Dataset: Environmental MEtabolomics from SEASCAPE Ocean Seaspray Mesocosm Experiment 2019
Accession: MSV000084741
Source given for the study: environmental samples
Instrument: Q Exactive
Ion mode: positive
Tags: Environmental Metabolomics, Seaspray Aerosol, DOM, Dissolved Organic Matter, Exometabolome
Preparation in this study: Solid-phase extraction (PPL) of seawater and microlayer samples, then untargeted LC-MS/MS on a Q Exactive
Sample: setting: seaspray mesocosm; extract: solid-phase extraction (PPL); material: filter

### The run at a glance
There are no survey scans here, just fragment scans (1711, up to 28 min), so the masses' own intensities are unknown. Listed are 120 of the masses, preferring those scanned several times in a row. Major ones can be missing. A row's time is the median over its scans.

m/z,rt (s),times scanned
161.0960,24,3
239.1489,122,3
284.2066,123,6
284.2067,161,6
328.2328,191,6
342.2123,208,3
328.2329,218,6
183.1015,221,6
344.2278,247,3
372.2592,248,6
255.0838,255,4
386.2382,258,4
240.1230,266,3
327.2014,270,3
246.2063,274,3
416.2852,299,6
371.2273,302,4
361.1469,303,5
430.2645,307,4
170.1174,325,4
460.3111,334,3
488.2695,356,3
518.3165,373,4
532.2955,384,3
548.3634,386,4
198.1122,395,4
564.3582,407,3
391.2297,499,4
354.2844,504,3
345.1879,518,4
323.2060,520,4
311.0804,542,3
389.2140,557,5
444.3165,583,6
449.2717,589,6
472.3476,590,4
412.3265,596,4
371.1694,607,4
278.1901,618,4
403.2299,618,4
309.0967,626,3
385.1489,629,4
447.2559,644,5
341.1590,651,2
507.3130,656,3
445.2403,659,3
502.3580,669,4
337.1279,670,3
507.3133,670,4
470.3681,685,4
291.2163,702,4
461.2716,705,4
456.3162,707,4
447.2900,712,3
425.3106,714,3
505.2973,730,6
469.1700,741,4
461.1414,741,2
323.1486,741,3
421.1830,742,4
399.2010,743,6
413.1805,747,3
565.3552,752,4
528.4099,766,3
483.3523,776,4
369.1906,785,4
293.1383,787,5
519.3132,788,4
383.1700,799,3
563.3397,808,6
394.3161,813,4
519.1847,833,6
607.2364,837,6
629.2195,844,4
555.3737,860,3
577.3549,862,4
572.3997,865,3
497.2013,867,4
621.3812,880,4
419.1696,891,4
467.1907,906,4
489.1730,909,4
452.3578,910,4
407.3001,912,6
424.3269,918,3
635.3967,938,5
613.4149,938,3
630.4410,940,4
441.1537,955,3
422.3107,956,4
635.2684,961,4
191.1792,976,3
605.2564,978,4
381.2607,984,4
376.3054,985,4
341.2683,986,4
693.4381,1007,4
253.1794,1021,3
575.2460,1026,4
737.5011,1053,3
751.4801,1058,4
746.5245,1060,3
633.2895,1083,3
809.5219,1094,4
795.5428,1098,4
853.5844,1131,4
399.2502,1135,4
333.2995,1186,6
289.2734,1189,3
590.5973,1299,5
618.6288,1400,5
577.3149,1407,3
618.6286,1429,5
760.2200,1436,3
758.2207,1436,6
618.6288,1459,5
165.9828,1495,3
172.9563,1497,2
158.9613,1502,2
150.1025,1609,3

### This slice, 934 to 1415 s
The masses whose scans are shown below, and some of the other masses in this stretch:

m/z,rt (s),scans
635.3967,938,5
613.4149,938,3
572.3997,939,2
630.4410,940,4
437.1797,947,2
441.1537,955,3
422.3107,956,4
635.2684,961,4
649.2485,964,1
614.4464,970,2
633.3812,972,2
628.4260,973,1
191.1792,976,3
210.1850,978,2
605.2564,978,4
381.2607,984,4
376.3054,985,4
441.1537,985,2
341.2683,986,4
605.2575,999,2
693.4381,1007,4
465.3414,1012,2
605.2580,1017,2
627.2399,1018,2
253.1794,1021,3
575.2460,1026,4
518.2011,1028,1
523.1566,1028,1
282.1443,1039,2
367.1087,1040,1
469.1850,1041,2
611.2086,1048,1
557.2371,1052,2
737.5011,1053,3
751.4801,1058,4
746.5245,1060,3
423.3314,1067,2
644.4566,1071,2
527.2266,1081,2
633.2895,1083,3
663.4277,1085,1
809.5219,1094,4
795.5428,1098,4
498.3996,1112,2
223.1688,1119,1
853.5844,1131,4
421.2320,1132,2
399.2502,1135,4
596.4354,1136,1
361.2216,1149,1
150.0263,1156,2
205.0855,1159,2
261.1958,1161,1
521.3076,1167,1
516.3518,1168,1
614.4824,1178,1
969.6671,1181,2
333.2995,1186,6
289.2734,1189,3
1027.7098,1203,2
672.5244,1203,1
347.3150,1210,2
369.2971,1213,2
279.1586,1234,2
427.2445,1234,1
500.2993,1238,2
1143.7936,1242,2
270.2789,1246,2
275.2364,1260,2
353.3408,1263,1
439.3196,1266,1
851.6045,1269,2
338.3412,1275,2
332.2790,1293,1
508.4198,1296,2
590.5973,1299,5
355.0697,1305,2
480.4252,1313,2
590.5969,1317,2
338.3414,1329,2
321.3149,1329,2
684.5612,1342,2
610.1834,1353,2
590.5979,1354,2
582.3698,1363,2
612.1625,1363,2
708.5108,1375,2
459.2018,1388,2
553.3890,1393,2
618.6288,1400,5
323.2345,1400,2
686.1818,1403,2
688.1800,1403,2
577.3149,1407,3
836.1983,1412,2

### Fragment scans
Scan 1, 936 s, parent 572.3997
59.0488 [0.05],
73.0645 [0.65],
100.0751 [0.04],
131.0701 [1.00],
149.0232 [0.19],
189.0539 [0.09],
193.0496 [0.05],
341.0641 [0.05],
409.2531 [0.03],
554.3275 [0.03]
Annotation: Ion C27H58NO11+, likely [M+NH4]+ of C27H54O11; structure open. Estimated probability 0.87.
Peak assignments: 59.0488: C3H7O+; 73.0645: C4H9O+; 131.0701: C6H11O3+; 149.0232: C8H5O3+; 189.0539: C11H9O3+; 193.0496: C10H9O4+
Chance of each structure for C27H54O11 [M+NH4]+: CCCCCCCOCCOCCOCCOCCOCCOCCOCCOCCOCCC(=O)OC: 25%; other: 75%

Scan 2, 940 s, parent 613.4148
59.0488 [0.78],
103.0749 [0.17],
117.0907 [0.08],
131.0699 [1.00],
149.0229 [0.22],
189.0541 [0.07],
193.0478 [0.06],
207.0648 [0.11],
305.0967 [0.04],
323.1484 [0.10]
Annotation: Ion formula C30H61O12+; adduct and structure open. Another ion of the same compound would help confirm this. Estimated probability 0.97.
Peak assignments: 59.0488: C3H7O+; 103.0749: C5H11O2+; 117.0907: C6H13O2+; 131.0699: C6H11O3+; 149.0229: C8H5O3+; 189.0541: C11H9O3+; 207.0648: C11H11O4+; 323.1484: C17H23O6+

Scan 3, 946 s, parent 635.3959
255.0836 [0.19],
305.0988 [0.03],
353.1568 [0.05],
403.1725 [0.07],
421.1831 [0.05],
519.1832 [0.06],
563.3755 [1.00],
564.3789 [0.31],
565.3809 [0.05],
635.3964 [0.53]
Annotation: Ion C30H60NaO12+, likely [M+Na]+ of C30H60O12; structure open. Another ion of the same compound would help confirm this. Estimated probability 0.87.
Peak assignments: 563.3755: C27H56NaO10+; 635.3964: precursor

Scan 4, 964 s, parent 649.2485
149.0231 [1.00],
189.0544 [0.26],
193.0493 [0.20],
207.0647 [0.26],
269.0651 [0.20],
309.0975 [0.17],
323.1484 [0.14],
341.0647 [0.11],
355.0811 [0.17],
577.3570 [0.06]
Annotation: Ion C32H41O14+, likely [M+H]+ of C32H40O14; structure open. Estimated probability 0.80.
Peak assignments: 149.0231: C8H5O3+; 189.0544: C11H9O3+; 193.0493: C10H9O4+; 207.0647: C11H11O4+; 269.0651: C12H13O7+; 323.1484: C17H23O6+; 341.0647: C18H13O7+; 355.0811: C19H15O7+

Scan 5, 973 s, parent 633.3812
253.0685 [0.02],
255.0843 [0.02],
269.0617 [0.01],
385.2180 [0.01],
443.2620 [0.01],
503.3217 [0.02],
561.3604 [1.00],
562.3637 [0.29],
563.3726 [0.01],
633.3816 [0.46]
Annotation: Ion C30H58NaO12+, likely [M+Na]+ of C30H58O12; structure open. Another ion of the same compound would help confirm this. Estimated probability 0.91.

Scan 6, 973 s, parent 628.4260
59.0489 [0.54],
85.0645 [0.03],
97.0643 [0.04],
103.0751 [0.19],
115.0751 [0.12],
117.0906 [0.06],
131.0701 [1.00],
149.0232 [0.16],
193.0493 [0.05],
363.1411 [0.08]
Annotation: Comes out with scan 5, and together they fit one molecule, C30H58O12, as [M+Na]+ there and [M+NH4]+ here. That would make the ion C30H62NO12+.
Peak assignments: 59.0489: C3H7O+; 103.0751: C5H11O2+; 115.0751: C6H11O2+; 117.0906: C6H13O2+; 131.0701: C6H11O3+; 149.0232: C8H5O3+; 193.0493: C10H9O4+

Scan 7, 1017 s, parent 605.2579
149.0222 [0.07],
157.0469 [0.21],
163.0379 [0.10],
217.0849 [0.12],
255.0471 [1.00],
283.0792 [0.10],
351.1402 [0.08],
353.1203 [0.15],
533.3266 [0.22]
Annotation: Ion formula probably C31H41O12+. This scan alone may not settle the call. Some main peaks are unassigned, so the spectrum may be mixed.

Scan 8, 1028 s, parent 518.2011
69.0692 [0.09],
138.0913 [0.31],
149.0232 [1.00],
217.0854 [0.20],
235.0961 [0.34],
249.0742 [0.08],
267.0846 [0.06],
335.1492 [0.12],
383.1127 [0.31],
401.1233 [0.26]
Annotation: Ion formula C26H32NO10+; adduct and structure open. Estimated probability 0.96. Likely class: Benzene and substituted derivatives.
Peak assignments: 69.0692: C5H9+; 149.0232: C8H5O3+; 217.0854: C13H13O3+; 235.0961: C13H15O4+; 249.0742: C13H13O5+; 335.1492: C18H23O6+; 383.1127: C21H19O7+; 401.1233: C21H21O8+

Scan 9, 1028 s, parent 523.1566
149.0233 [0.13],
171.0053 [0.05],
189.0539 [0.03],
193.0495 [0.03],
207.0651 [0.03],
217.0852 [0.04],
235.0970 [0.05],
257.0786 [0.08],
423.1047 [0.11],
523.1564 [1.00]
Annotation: Ion C26H28NaO10+, likely [M+Na]+ of C26H28O10; structure open. Estimated probability 0.94.
Peak assignments: 149.0233: C8H5O3+; 189.0539: C11H9O3+; 193.0495: C10H9O4+; 207.0651: C11H11O4+; 217.0852: C13H13O3+; 257.0786: C13H14NaO4+; 423.1047: C21H20NaO8+; 523.1564: precursor

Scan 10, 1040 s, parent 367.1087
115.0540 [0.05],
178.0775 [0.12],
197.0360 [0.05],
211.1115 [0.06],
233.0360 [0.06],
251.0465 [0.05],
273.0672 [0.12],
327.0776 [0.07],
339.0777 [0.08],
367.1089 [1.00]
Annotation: Ion C21H20O4P+, likely [M+H]+ of C21H19O4P; structure open. Estimated probability 0.94.
Peak assignments: 115.0540: C9H7+; 178.0775: C14H10+•; 197.0360: C9H10O3P+; 211.1115: C15H15O+; 233.0360: C12H10O3P+; 251.0465: C12H12O4P+; 273.0672: C15H14O3P+; 327.0776: C18H16O4P+; 339.0777: C19H16O4P+; 367.1089: precursor
Chance of each structure for C21H19O4P [M+H]+: diphenyl (4-prop-1-en-2-ylphenyl) phosphate, C=C(C)c1ccc(OP(=O)(Oc2ccccc2)Oc2ccccc2)cc1: 8%; CC=Cc1ccc(OP(=O)(Oc2ccccc2)Oc2ccccc2)cc1 (in silico): 4%; diphenyl (2-prop-2-enylphenyl) phosphate, C=CCc1ccccc1OP(=O)(Oc1ccccc1)Oc1ccccc1: 3%; other: 85%

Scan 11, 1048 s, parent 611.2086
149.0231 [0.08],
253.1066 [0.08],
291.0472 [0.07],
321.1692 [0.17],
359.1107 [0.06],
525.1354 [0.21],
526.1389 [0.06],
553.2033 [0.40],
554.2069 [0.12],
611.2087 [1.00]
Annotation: Ion C30H36NaO12+, likely [M+Na]+ of C30H36O12; structure open. Estimated probability 0.92.
Peak assignments: 149.0231: C8H5O3+; 253.1066: C13H17O5+; 291.0472: C12H12NaO7+; 321.1692: C18H25O5+; 359.1107: C19H19O7+; 525.1354: C25H26NaO11+; 553.2033: C28H34NaO10+; 611.2087: precursor

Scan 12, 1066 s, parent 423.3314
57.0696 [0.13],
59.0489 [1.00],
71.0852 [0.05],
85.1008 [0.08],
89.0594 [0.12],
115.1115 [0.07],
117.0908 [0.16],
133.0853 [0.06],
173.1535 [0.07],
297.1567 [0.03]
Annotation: Ion C22H47O7+, likely [M+H]+ of C22H46O7; structure open. Estimated probability 0.94. Likely class: Organooxygen compounds.
Peak assignments: 57.0696: C4H9+; 59.0489: C3H7O+; 71.0852: C5H11+; 85.1008: C6H13+; 89.0594: C4H9O2+; 115.1115: C7H15O+; 117.0908: C6H13O2+; 133.0853: C6H13O3+; 173.1535: C10H21O2+

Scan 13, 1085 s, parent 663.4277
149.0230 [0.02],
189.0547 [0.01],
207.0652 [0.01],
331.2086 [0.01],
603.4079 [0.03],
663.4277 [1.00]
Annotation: Candidate ion formulas, none certain: C32H64NaO12+, score 0.16.

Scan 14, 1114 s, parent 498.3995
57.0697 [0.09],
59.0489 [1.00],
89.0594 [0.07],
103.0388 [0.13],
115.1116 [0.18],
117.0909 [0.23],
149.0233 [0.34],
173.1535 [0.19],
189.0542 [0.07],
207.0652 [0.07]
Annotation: Ion C25H56NO8+, likely [M+NH4]+ of C25H52O8; structure open. Estimated probability 0.91. Likely class: Organooxygen compounds.
Peak assignments: 57.0697: C4H9+; 59.0489: C3H7O+; 89.0594: C4H9O2+; 103.0388: C4H7O3+; 115.1116: C7H15O+; 117.0909: C6H13O2+; 173.1535: C10H21O2+
Chance of each structure for C25H52O8 [M+NH4]+: CCCCOCC(C)OCC(C)OCC(C)OCC(C)OCC(C)OCC(C)OCC(C)O: 25%; CCCCOC(C)COC(C)COC(C)COC(C)COC(C)COC(C)COC(C)CO: 7%; other: 68%

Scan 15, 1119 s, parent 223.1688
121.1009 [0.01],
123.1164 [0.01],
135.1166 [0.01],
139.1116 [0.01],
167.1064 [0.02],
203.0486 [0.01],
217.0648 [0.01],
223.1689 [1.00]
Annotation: Ion formula C14H23O2+; adduct and structure open. Estimated probability 0.97.
Peak assignments: 121.1009: C9H13+; 123.1164: C9H15+; 135.1166: C10H15+; 139.1116: C9H15O+; 167.1064: C10H15O2+; 223.1689: precursor

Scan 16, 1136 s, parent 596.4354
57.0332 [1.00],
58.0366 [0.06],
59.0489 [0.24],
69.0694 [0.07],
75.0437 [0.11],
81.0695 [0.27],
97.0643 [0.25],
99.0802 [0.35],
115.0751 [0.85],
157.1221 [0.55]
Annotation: Ion C30H62NO10+, likely [M+NH4]+ of C30H58O10; structure open. Estimated probability 0.96. Likely class: Organooxygen compounds.
Peak assignments: 57.0332: C3H5O+; 59.0489: C3H7O+; 69.0694: C5H9+; 75.0437: C3H7O2+; 81.0695: C6H9+; 97.0643: C6H9O+; 99.0802: C6H11O+; 115.0751: C6H11O2+; 157.1221: C9H17O2+
Chance of each structure for C30H58O10 [M+NH4]+: C=CCOCC(C)OCC(C)OCC(C)OCC(C)OCC(C)OCC(C)OCC(C)OCC(C)OCC1CO1 (in silico): 18%; other: 82%

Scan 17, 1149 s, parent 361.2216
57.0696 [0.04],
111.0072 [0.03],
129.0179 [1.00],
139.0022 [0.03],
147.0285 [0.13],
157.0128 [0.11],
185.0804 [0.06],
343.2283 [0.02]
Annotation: [M+H]+, C18H32O7, CCCCOC(=O)CC(O)(CC(=O)OCCCC)C(=O)OCCCC, Tributyl citrate [level 2]. Belongs to Organic acids and derivatives > Carboxylic acids and derivatives.
Peak assignments: 57.0696: C4H9+ (*CCCC); 111.0072: C5H3O3+; 129.0179: C5H5O4+; 157.0128: C6H5O5+; 185.0804: C9H13O4+

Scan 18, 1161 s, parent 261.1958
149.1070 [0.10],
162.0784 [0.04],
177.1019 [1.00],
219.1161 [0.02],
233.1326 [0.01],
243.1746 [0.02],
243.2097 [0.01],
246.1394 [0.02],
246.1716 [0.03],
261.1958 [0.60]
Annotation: Ion formula C16H25N2O+; adduct and structure open. Estimated probability 0.98.
Peak assignments: 149.1070: C9H13N2+; 177.1019: C10H13N2O+; 261.1958: precursor

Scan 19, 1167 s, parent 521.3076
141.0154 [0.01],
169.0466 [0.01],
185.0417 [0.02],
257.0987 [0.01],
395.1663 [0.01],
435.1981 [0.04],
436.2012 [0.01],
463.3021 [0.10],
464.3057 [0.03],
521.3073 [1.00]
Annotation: Ion C27H46NaO8+, likely [M+Na]+ of C27H46O8; structure open. Estimated probability 0.99. Likely class: Benzene and substituted derivatives.
Peak assignments: 141.0154: C4H6NaO4+; 169.0466: C6H10NaO4+; 185.0417: C6H10NaO5+; 257.0987: C10H18NaO6+; 395.1663: C18H28NaO8+; 435.1981: C21H32NaO8+; 463.3021: C25H44NaO6+; 521.3073: precursor

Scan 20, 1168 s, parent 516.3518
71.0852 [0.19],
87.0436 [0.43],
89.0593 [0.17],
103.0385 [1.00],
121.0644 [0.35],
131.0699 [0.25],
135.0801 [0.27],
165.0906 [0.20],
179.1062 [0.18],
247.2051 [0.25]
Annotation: Elutes with scan 19, and together they fit one molecule, C27H46O8, as [M+Na]+ there and [M+NH4]+ here. Tentatively CCCCCCCCCc1ccc(OCCOCCOCCOCCOCCOCC(=O)O)cc1 or a related isomer (C27H46O8, [M+NH4]+). Estimated probability 0.52.
Peak assignments: 71.0852: C5H11+; 87.0436: C4H7O2+; 103.0385: C4H7O3+; 121.0644: C8H9O+; 131.0699: C6H11O3+; 135.0801: C9H11O+; 165.0906: C10H13O2+; 179.1062: C11H15O2+; 247.2051: C17H27O+
Chance of each structure for C27H46O8 [M+NH4]+: CCCCCCCCCc1ccc(OCCOCCOCCOCCOCCOCC(=O)O)cc1: 42%; CCC(C)CCC(CC)c1ccc(OCCOCCOCCOCCOCCOCC(=O)O)cc1: 8%; other: 50%

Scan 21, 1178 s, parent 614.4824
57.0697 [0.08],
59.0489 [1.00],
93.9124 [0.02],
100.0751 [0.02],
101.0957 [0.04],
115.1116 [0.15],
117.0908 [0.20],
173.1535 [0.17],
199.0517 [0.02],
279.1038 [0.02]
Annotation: Ion C31H68NO10+, likely [M+NH4]+ of C31H64O10; structure open. Estimated probability 0.94. Likely class: Organooxygen compounds.
Peak assignments: 57.0697: C4H9+; 59.0489: C3H7O+; 101.0957: C6H13O+; 115.1116: C7H15O+; 117.0908: C6H13O2+; 173.1535: C10H21O2+
Chance of each structure for C31H64O10 [M+NH4]+: CCCCOCC(C)OCC(C)OCC(C)OCC(C)OCC(C)OCC(C)OCC(C)OCC(C)OCC(C)O: 46%; CCCCOC(C)COC(C)COC(C)COC(C)COC(C)COC(C)COC(C)COC(C)COC(C)CO: 9%; other: 45%

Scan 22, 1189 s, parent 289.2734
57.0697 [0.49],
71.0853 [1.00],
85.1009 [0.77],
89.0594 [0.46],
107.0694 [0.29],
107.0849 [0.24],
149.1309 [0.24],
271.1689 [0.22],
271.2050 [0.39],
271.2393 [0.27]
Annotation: Ion C17H37O3+, likely [M+H]+ of C17H36O3; structure open. Estimated probability 0.93.
Peak assignments: 57.0697: C4H9+; 71.0853: C5H11+; 85.1009: C6H13+; 107.0694: C4H11O3+; 107.0849: C8H11+

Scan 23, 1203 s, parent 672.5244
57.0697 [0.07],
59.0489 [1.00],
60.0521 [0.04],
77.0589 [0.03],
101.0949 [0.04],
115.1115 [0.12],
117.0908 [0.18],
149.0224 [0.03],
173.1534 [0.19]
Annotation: Ion C34H74NO11+, likely [M+NH4]+ of C34H70O11; structure open. Estimated probability 0.97. Likely class: Organooxygen compounds.
Peak assignments: 57.0697: C4H9+; 59.0489: C3H7O+; 101.0949: C6H13O+; 115.1115: C7H15O+; 117.0908: C6H13O2+; 173.1534: C10H21O2+
Chance of each structure for C34H70O11 [M+NH4]+: CCCCOC(C)COC(C)COC(C)COC(C)COC(C)COC(C)COC(C)COC(C)COC(C)COC(C)CO: 20%; CCCCOCC(C)OCC(C)OCC(C)OCC(C)OCC(C)OCC(C)OCC(C)OCC(C)OCC(C)OCC(C)O (in silico): 18%; other: 62%

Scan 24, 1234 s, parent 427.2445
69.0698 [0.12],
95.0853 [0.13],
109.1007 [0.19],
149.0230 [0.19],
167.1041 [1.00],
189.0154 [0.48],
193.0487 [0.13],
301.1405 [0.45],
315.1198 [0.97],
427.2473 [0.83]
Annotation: Ion C24H36NaO5+, likely [M+Na]+ of C24H36O5; structure open. Estimated probability 0.91. Likely class: Benzene and substituted derivatives.
Peak assignments: 69.0698: C5H9+; 95.0853: C7H11+; 109.1007: C8H13+; 149.0230: C8H5O3+; 167.1041: C8H16NaO2+; 189.0154: C8H6NaO4+; 193.0487: C10H9O4+; 301.1405: C16H22NaO4+; 315.1198: C16H20NaO5+; 427.2473: precursor
Chance of each structure for C24H36O5 [M+Na]+: CCCCC(CC)COC(=O)c1ccccc1C(=O)OCC(CC)CCC(C)=O (in silico): 8%; 2-O-octanoyl 1-O-octyl benzene-1,2-dicarboxylate, CCCCCCCCOC(=O)c1ccccc1C(=O)OC(=O)CCCCCCC: 5%; other: 87%

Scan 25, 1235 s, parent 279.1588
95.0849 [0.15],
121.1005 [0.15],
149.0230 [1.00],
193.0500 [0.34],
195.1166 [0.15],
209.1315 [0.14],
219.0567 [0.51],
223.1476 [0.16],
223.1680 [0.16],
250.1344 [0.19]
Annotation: Ion formula C16H23O4+; adduct and structure open. Estimated probability 1.00. Likely class: Benzene and substituted derivatives.
Peak assignments: 95.0849: C7H11+; 121.1005: C9H13+; 149.0230: C8H5O3+; 193.0500: C10H9O4+; 195.1166: C15H15+; 223.1680: C14H23O2+
Chance of each structure for C16H22O4 [M+H]+: Octyl hydrogen phthalate, CCCCCCCCOC(=O)c1ccccc1C(=O)O: 7%; 2-Methyl butyl propyl phthalate, CCCOC(=O)c1ccccc1C(=O)OCC(C)CC: 5%; MEHP, CCCCC(CC)COC(=O)c1ccccc1C(=O)O: 4%; 2-(5-methylheptoxycarbonyl)benzoic acid, CCC(C)CCCCOC(=O)c1ccccc1C(=O)O: 3%; other: 81%

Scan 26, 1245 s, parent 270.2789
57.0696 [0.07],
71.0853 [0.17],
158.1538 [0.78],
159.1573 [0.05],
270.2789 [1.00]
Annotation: Ion C17H36NO+, likely [M+H]+ of C17H35NO; structure open. Estimated probability 0.96.
Peak assignments: 57.0696: C4H9+; 71.0853: C5H11+; 158.1538: C9H20NO+; 270.2789: precursor
Chance of each structure for C17H35NO [M+H]+: N,N-bis(2-ethylhexyl)formamide, CCCCC(CC)CN(C=O)CC(CC)CCCC: 28%; N,N-dioctylformamide, CCCCCCCCN(C=O)CCCCCCCC: 6%; N-octylnonanamide, CCCCCCCCNC(=O)CCCCCCCC: 4%; other: 62%

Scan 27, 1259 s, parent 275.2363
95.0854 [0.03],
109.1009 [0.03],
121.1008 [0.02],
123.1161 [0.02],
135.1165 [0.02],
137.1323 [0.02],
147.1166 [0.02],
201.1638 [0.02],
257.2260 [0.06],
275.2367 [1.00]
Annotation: Ion formula C19H31O+; adduct and structure open. Estimated probability 1.00.
Peak assignments: 95.0854: C7H11+; 109.1009: C8H13+; 121.1008: C9H13+; 123.1161: C9H15+; 135.1165: C10H15+; 137.1323: C10H17+; 147.1166: C11H15+; 201.1638: C15H21+; 257.2260: C19H29+; 275.2367: precursor

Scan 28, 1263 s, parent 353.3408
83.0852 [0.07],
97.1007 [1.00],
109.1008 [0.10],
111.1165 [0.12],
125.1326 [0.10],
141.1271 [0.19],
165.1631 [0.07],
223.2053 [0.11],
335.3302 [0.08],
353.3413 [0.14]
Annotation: Ion formula C23H45O2+; adduct and structure open. Estimated probability 0.99.
Peak assignments: 83.0852: C6H11+; 97.1007: C7H13+; 109.1008: C8H13+; 111.1165: C8H15+; 125.1326: C9H17+; 141.1271: C9H17O+; 165.1631: C12H21+; 223.2053: C15H27O+; 335.3302: C23H43O+; 353.3413: precursor

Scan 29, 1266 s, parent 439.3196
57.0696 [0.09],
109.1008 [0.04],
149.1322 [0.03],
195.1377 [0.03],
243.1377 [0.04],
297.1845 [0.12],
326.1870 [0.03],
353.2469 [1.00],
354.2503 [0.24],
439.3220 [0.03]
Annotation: Ion formula C29H43O3+; adduct and structure open. Estimated probability 0.97.
Peak assignments: 57.0696: C4H9+; 243.1377: C16H19O2+; 297.1845: C20H25O2+; 353.2469: C24H33O2+; 439.3220: precursor

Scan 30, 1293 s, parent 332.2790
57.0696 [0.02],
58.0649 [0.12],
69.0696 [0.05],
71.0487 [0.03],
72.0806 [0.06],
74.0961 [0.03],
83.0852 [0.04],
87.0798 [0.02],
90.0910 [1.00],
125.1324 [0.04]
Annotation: Ion formula probably C18H38NO4+. Estimated probability 0.87.
Peak assignments: 58.0649: C3H8N+; 69.0696: C5H9+; 72.0806: C4H10N+; 90.0910: C4H12NO+

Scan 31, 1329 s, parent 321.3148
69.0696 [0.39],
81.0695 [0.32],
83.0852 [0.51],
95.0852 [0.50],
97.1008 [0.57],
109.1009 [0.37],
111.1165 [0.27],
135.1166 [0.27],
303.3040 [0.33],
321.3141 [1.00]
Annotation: Ion formula C22H41O+; adduct and structure open. Estimated probability 1.00. Likely class: Fatty Acyls.
Peak assignments: 69.0696: C5H9+; 81.0695: C6H9+; 83.0852: C6H11+; 95.0852: C7H11+; 97.1008: C7H13+; 109.1009: C8H13+; 111.1165: C8H15+; 135.1166: C10H15+; 303.3040: C22H39+; 321.3141: precursor

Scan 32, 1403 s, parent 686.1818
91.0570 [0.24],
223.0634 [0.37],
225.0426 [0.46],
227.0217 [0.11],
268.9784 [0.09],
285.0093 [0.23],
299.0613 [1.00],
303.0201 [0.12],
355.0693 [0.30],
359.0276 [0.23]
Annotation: Reads as siloxane background ion. Estimated probability 0.95.

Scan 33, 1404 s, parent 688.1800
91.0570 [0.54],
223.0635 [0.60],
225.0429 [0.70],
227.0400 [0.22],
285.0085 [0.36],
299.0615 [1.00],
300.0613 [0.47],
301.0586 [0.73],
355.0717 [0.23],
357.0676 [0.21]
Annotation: Reads as siloxane background ion. Estimated probability 0.95.

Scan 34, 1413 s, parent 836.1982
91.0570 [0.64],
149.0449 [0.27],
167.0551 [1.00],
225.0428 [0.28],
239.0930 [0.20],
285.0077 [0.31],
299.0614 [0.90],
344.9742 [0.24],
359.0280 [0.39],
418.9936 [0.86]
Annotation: Reads as siloxane background ion. Estimated probability 0.95.

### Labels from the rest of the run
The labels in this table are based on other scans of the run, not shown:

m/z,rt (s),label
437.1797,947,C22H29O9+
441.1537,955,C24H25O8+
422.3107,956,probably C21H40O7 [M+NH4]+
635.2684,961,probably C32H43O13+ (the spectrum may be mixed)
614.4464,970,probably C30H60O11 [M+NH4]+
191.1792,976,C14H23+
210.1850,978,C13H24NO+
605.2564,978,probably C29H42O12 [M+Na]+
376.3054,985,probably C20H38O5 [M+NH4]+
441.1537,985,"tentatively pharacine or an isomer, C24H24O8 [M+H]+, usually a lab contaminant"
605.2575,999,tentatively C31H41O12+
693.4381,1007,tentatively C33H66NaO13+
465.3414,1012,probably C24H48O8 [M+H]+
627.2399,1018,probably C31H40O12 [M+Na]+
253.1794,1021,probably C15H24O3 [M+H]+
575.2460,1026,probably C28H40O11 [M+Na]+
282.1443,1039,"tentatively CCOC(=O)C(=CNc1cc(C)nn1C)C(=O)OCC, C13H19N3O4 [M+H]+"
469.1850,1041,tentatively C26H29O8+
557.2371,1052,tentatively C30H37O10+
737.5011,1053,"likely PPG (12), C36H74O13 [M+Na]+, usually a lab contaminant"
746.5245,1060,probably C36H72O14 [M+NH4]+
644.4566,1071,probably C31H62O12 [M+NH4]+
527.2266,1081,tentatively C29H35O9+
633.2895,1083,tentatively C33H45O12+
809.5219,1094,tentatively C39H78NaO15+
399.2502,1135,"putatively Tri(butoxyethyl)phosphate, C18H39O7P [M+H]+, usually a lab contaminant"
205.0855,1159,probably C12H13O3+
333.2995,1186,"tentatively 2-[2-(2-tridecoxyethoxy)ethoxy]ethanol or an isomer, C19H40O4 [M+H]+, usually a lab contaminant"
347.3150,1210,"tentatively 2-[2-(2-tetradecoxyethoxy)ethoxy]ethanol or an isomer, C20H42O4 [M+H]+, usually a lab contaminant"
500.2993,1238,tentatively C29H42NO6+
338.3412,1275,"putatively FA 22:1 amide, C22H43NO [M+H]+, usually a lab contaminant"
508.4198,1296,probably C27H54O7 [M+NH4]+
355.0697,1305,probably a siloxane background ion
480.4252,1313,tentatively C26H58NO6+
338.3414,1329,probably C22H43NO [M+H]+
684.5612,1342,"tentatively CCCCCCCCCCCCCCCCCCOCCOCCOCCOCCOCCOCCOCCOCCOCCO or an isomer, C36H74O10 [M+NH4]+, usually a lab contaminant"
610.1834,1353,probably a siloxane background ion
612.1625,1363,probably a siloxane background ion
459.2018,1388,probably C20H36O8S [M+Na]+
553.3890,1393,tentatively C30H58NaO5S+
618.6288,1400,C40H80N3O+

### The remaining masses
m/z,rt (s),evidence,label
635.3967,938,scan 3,probably C30H60O12 [M+Na]+
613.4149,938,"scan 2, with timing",probably [M+H]+ of the molecule that gives 635.3967 (C30H60O12)
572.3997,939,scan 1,probably C27H54O11 [M+NH4]+
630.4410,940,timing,probably [M+NH4]+ of the molecule that gives 635.3967 (C30H60O12)
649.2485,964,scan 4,probably C32H40O14 [M+H]+
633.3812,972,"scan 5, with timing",probably [M+Na]+ of the molecule that gives 628.4260 (C30H58O12)
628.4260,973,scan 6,probably C30H58O12 [M+NH4]+
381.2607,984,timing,probably [M+Na]+ of the molecule that gives 376.3054 (C20H38O5)
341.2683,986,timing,probably [M+H-H2O]+ of the molecule that gives 376.3054 (C20H38O5)
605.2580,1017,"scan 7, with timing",probably [M+H]+ of the molecule that gives 627.2399 (C31H40O12)
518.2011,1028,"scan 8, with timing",probably [M+NH4]+ of the molecule that gives 523.1566 (C26H28O10)
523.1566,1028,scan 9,probably C26H28O10 [M+Na]+
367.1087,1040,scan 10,probably C21H19O4P [M+H]+
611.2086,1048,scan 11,probably C30H36O12 [M+Na]+
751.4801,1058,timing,probably [M+Na]+ of the molecule that gives 746.5245 (C36H72O14)
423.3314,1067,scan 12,probably C22H46O7 [M+H]+
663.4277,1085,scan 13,unknown
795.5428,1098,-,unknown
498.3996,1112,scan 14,probably C25H52O8 [M+NH4]+
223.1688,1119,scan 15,C14H23O2+
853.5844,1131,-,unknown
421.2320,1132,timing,"probably [M+Na]+ of the molecule that gives 399.2502 (putatively Tri(butoxyethyl)phosphate), usually a lab contaminant"
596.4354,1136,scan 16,probably C30H58O10 [M+NH4]+
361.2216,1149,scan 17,"putatively Tributyl citrate, C18H32O7 [M+H]+, usually a lab contaminant"
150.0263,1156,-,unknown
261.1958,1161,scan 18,C16H25N2O+
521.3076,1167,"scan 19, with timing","probably [M+Na]+ of the molecule that gives 516.3518 (tentatively CCCCCCCCCc1ccc(OCCOCCOCCOCCOCCOCC(=O)O)cc1 or an isomer), usually a lab contaminant"
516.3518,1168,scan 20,"tentatively CCCCCCCCCc1ccc(OCCOCCOCCOCCOCCOCC(=O)O)cc1 or an isomer, C27H46O8 [M+NH4]+, usually a lab contaminant"
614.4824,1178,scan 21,probably C31H64O10 [M+NH4]+
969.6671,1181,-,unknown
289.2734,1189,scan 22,probably C17H36O3 [M+H]+
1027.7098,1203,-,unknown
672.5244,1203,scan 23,probably C34H70O11 [M+NH4]+
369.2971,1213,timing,"probably [M+Na]+ of the molecule that gives 347.3150 (tentatively 2-[2-(2-tetradecoxyethoxy)ethoxy]ethanol or an isomer), usually a lab contaminant"
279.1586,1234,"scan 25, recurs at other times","C16H23O4+ (perhaps background, or a peak's tail)"
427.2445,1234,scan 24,probably C24H36O5 [M+Na]+
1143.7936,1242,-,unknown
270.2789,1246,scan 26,probably C17H35NO [M+H]+
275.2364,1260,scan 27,C19H31O+
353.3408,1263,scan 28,C23H45O2+
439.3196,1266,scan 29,C29H43O3+
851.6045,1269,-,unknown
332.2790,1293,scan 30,tentatively C18H38NO4+
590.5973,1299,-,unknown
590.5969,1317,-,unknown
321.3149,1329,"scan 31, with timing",probably [M+H-NH3]+ of the molecule that gives 338.3414 (C22H43NO)
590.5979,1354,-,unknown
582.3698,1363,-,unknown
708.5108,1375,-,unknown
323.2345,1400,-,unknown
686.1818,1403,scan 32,probably a siloxane background ion
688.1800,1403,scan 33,probably a siloxane background ion
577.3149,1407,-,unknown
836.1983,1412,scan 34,probably a siloxane background ion

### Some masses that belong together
- At 938 s, 3 masses probably come from one molecule, C30H60O12: 635.3967 [M+Na]+, 613.4149 [M+H]+ and 630.4410 [M+NH4]+.
- At 973 s, 2 masses probably come from one molecule, C30H58O12: 628.4260 [M+NH4]+ and 633.3812 [M+Na]+.
- At 985 s, 3 masses probably come from one molecule, C20H38O5: 376.3054 [M+NH4]+, 381.2607 [M+Na]+ and 341.2683 [M+H-H2O]+.
- At 1018 s, 2 masses probably come from one molecule, C31H40O12: 627.2399 [M+Na]+ and 605.2580 [M+H]+.
- At 1028 s, 2 masses probably come from one molecule, C26H28O10: 523.1566 [M+Na]+ and 518.2011 [M+NH4]+.
- At 1060 s, 2 masses probably come from one molecule, C36H72O14: 746.5245 [M+NH4]+ and 751.4801 [M+Na]+.
- At 1135 s, 2 masses probably come from one molecule, putatively Tri(butoxyethyl)phosphate (C18H39O7P), usually a lab contaminant: 399.2502 [M+H]+ and 421.2320 [M+Na]+.
- At 1168 s, 2 masses probably come from one molecule, tentatively CCCCCCCCCc1ccc(OCCOCCOCCOCCOCCOCC(=O)O)cc1 or an isomer (C27H46O8), usually a lab contaminant: 516.3518 [M+NH4]+ and 521.3076 [M+Na]+.
- At 1210 s, 2 masses probably come from one molecule, tentatively 2-[2-(2-tetradecoxyethoxy)ethoxy]ethanol or an isomer (C20H42O4), usually a lab contaminant: 347.3150 [M+H]+ and 369.2971 [M+Na]+.
- At 1329 s, 2 masses probably come from one molecule, C22H43NO: 338.3414 [M+H]+ and 321.3149 [M+H-NH3]+.